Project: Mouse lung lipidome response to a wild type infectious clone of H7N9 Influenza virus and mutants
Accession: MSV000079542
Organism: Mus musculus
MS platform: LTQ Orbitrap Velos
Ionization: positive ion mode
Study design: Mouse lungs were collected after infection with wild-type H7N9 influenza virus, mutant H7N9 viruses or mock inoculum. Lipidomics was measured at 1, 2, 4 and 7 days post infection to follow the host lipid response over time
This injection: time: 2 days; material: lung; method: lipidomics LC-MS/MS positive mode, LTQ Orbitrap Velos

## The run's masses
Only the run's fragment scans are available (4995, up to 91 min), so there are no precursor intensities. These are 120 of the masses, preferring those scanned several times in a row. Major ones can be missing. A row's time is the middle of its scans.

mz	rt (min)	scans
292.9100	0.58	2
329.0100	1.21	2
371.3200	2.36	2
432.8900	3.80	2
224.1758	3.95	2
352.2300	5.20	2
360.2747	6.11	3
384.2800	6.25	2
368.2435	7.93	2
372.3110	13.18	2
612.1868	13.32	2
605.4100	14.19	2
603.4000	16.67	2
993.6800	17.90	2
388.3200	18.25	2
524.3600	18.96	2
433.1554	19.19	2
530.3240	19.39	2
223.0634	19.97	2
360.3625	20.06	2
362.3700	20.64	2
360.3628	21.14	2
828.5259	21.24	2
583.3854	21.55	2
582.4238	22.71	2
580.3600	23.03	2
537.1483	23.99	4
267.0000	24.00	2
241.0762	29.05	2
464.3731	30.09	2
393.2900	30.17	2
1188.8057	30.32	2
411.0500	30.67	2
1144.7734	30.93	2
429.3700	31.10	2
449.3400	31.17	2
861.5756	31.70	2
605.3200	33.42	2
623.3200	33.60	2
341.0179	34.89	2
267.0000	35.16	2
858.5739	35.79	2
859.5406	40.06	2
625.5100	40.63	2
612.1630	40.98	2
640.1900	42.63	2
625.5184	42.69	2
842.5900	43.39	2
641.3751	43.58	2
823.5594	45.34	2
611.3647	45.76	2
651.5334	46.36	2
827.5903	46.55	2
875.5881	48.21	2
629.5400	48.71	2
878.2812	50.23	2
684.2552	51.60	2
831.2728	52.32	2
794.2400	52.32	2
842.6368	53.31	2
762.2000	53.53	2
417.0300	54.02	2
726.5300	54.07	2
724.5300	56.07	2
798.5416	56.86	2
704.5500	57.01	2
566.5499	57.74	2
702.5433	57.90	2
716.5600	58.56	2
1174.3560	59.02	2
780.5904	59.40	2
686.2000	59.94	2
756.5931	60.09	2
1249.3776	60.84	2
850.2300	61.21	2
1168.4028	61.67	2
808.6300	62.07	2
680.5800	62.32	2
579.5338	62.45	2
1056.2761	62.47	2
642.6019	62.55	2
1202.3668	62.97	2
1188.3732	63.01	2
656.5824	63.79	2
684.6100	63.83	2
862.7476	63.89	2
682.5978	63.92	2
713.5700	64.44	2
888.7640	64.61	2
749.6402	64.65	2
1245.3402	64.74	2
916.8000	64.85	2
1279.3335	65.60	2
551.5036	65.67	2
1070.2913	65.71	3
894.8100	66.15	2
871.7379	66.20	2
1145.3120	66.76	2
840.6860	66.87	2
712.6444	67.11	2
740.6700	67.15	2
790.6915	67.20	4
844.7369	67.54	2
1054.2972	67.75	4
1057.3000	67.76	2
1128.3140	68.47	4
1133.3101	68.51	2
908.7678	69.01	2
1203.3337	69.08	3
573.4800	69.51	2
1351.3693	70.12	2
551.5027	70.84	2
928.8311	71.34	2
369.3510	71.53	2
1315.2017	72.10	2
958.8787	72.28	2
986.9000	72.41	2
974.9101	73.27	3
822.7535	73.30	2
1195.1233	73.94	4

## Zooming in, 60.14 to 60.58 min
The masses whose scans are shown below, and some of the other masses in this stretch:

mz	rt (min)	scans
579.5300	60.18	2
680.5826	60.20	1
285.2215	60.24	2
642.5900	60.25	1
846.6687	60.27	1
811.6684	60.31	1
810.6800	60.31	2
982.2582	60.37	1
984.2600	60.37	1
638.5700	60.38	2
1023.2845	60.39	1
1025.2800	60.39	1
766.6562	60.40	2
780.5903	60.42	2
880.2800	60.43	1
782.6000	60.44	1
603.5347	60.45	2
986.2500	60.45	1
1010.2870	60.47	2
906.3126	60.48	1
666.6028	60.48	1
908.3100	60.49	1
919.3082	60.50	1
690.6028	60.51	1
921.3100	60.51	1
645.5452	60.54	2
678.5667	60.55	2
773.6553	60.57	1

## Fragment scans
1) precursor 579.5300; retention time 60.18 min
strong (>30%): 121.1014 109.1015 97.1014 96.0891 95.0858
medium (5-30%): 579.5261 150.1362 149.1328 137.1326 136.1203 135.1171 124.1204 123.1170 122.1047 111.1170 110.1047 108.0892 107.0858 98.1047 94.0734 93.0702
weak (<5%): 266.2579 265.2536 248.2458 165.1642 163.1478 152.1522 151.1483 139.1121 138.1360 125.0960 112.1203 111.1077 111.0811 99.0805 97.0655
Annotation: Low-mass fragments fit 149.1328 C11H17+, 137.1326 C10H17+, 135.1171 C10H15+, 123.1170 C9H15+, 121.1014 C9H13+, 111.1170 C8H15+, 109.1015 C8H13+, 107.0858 C8H11+, 97.1014 C7H13+, 95.0858 C7H11+, 93.0702 C7H9+. Formula: undetermined. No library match.

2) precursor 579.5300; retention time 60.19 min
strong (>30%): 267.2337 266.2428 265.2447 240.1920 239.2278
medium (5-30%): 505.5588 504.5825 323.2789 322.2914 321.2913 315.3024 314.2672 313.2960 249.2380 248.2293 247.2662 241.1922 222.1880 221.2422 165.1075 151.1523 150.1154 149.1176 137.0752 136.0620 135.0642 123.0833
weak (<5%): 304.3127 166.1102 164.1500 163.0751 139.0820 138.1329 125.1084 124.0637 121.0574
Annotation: Low-mass fragments fit 149.1176 C7H17O3+, 136.0620 C5H6N5+. Formula: undetermined. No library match.

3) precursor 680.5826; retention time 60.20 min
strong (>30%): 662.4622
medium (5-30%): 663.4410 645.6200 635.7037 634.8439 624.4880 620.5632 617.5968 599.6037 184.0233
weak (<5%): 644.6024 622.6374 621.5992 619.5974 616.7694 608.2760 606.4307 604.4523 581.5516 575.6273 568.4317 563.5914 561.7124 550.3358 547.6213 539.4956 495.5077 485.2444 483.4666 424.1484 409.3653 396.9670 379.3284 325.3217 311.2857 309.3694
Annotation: Ion formula probably C41H78NO6+. A better scan would help confirm this. Some main peaks are unassigned, so the spectrum may be mixed.

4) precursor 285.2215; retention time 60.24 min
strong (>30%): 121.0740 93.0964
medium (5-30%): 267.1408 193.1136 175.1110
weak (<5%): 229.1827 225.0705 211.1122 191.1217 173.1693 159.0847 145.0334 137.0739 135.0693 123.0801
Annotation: The ion is C20H29O+. A better scan would help confirm this. Some main peaks are unassigned, so the spectrum may be mixed.

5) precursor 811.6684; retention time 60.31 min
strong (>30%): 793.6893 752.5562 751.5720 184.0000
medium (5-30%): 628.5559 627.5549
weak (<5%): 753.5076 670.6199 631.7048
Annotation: Ion formula probably C45H93N2NaO6P+. A better scan would help confirm this. Some main peaks are unassigned, so the spectrum may be mixed.

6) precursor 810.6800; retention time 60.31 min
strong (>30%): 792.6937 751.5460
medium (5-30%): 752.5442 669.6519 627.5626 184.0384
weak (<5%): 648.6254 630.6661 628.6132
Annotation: Ion formula probably C48H92NO8+. A better scan would help confirm this. Some main peaks are unassigned, so the spectrum may be mixed.

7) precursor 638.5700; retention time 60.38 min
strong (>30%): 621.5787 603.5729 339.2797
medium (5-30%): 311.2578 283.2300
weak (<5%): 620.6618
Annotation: The ion is C39H76NO5+. A better scan would help confirm this.

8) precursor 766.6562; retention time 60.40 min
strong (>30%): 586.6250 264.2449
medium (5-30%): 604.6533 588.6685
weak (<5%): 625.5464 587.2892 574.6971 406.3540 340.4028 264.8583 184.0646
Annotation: The ion is C46H88NO7+. A better scan would help confirm this.

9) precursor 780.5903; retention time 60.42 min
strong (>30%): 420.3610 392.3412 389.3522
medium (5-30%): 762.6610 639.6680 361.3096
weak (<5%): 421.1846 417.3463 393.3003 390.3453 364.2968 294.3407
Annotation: The ion is C45H83NO7P+. A better scan would help confirm this.
Peak formulas, by exact mass: 420.3610 = C23H51NO3P+; 361.3096 = C24H41O2+

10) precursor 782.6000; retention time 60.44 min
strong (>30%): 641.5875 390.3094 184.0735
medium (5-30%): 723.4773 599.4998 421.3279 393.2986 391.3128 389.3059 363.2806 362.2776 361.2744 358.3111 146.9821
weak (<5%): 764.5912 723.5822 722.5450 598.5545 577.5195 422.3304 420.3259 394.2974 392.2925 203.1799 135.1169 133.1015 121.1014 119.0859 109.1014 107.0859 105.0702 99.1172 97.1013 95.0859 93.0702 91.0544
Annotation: Ion formula probably C45H85NO7P+. Likely class: Glycerophospholipids.
Peak formulas, by exact mass: 641.5875 = C43H77O3+ (loss of C2H8NO4P); 577.5195 = C37H69O4+; 393.2986 = C24H41O4+; 389.3059 = C25H41O3+; 361.2744 = C23H37O3+; 358.3111 = C24H40NO+; 184.0735 = C5H15NO4P+; 95.0859 = C7H11+

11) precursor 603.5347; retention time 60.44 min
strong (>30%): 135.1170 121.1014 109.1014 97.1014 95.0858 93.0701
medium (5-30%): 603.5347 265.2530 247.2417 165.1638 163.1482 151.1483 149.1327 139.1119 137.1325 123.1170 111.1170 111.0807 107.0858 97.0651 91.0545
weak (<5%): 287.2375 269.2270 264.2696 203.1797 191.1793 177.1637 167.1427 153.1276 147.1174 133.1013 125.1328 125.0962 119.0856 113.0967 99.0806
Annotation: Ion C39H71O4+, likely [M+H-H2O]+ of C39H72O5; structure open. Likely class: Glycerolipids.
Peak formulas, by exact mass: 603.5347 = precursor; 265.2530 = C18H33O+; 247.2417 = C18H31+; 177.1637 = C13H21+; 165.1638 = C12H21+; 163.1482 = C12H19+; 153.1276 = C10H17O+; 151.1483 = C11H19+; 149.1327 = C11H17+; 139.1119 = C9H15O+; 137.1325 = C10H17+; 135.1170 = C10H15+; 125.0962 = C8H13O+; 123.1170 = C9H15+; 121.1014 = C9H13+; 111.1170 = C8H15+; 111.0807 = C7H11O+; 109.1014 = C8H13+; 107.0858 = C8H11+; 97.1014 = C7H13+; 97.0651 = C6H9O+; 95.0858 = C7H11+; 93.0701 = C7H9+; 91.0545 = C7H7+

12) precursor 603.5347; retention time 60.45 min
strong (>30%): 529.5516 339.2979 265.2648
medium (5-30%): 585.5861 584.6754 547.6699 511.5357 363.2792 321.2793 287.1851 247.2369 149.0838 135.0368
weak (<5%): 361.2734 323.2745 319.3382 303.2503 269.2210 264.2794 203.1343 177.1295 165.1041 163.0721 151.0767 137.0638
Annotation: Ion formula probably C39H71O4+. Some main peaks are unassigned, so the spectrum may be mixed.

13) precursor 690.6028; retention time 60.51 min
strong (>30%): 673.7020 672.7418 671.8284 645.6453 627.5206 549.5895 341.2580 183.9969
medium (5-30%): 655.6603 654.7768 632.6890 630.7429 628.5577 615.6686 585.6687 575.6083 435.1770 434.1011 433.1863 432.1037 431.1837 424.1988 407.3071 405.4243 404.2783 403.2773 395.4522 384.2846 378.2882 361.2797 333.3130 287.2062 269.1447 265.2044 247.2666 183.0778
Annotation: Ion formula probably C43H80NO5+.

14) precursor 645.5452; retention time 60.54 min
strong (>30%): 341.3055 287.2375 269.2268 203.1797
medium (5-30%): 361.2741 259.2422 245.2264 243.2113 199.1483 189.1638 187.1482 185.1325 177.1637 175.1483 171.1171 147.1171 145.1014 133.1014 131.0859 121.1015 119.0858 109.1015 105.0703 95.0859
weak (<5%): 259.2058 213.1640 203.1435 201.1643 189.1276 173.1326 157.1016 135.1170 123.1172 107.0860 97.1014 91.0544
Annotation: Ion C41H73O5+, likely [M+H]+ of C41H72O5; structure open. Likely class: Glycerolipids.
Peak formulas, by exact mass: 361.2741 = C23H37O3+; 341.3055 = C21H41O3+; 287.2375 = C20H31O+; 269.2268 = C20H29+; 259.2422 = C19H31+; 245.2264 = C18H29+; 243.2113 = C18H27+; 203.1797 = C15H23+; 203.1435 = C14H19O+; 199.1483 = C15H19+; 189.1638 = C14H21+; 189.1276 = C13H17O+; 187.1482 = C14H19+; 185.1325 = C14H17+; 177.1637 = C13H21+; 175.1483 = C13H19+; 173.1326 = C13H17+; 171.1171 = C13H15+; 147.1171 = C11H15+; 145.1014 = C11H13+; 135.1170 = C10H15+; 133.1014 = C10H13+; 131.0859 = C10H11+; 121.1015 = C9H13+; 119.0858 = C9H11+; 109.1015 = C8H13+; 105.0703 = C8H9+; 97.1014 = C7H13+; 95.0859 = C7H11+; 91.0544 = C7H7+

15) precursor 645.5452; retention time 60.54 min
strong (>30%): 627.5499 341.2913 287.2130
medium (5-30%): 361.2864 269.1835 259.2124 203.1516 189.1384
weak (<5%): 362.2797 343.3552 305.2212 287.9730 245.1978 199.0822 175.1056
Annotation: The ion is C41H73O5+. A better scan would help confirm this. Some main peaks are unassigned, so the spectrum may be mixed.

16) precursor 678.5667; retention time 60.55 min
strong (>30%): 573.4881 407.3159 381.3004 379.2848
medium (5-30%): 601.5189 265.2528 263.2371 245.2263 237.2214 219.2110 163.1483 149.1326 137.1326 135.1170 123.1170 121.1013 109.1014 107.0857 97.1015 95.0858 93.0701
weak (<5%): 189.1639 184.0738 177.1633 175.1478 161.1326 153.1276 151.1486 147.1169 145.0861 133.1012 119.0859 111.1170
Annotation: Ion C41H76NO6+, likely [M+NH4]+ of C41H72O6; structure open.
Peak formulas, by exact mass: 601.5189 = C39H69O4+ (loss of C2H7NO2); 573.4881 = C37H65O4+ (loss of C4H11NO2); 407.3159 = C25H43O4+; 381.3004 = C23H41O4+; 379.2848 = C23H39O4+; 265.2528 = C18H33O+; 263.2371 = C18H31O+; 245.2263 = C18H29+; 237.2214 = C16H29O+; 219.2110 = C16H27+; 175.1478 = C13H19+; 163.1483 = C12H19+; 161.1326 = C12H17+; 149.1326 = C11H17+; 147.1169 = C11H15+; 137.1326 = C10H17+; 135.1170 = C10H15+; 123.1170 = C9H15+; 121.1013 = C9H13+; 111.1170 = C8H15+; 109.1014 = C8H13+; 107.0857 = C8H11+; 97.1015 = C7H13+; 95.0858 = C7H11+; 93.0701 = C7H9+

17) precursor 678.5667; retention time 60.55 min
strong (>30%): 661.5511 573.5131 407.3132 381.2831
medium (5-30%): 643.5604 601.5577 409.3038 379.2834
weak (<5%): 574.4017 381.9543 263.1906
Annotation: Ion formula probably C41H76NO6+.

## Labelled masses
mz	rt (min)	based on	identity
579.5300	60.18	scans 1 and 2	unlabelled
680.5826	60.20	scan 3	tentatively C41H78NO6+ (the spectrum may be mixed)
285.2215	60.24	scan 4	probably C20H29O+ (the spectrum may be mixed)
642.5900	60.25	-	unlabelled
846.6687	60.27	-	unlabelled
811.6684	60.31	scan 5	tentatively C45H93N2NaO6P+ (the spectrum may be mixed)
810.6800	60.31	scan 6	tentatively C48H92NO8+ (the spectrum may be mixed)
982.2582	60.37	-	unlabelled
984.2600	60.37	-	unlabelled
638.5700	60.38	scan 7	probably C39H76NO5+
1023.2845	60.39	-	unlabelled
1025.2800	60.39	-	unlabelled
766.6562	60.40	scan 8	probably C46H88NO7+
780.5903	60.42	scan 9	probably C45H83NO7P+
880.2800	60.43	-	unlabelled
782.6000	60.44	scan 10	tentatively C45H85NO7P+
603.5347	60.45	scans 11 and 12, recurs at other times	probably C39H72O5 [M+H-H2O]+ (perhaps background, or a peak's tail)
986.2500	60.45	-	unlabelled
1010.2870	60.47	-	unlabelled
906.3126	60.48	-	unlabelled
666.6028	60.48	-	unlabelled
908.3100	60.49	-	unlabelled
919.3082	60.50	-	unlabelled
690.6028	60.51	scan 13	tentatively C43H80NO5+
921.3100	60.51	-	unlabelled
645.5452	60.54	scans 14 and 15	probably C41H72O5 [M+H]+
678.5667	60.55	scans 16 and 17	probably C41H72O6 [M+NH4]+
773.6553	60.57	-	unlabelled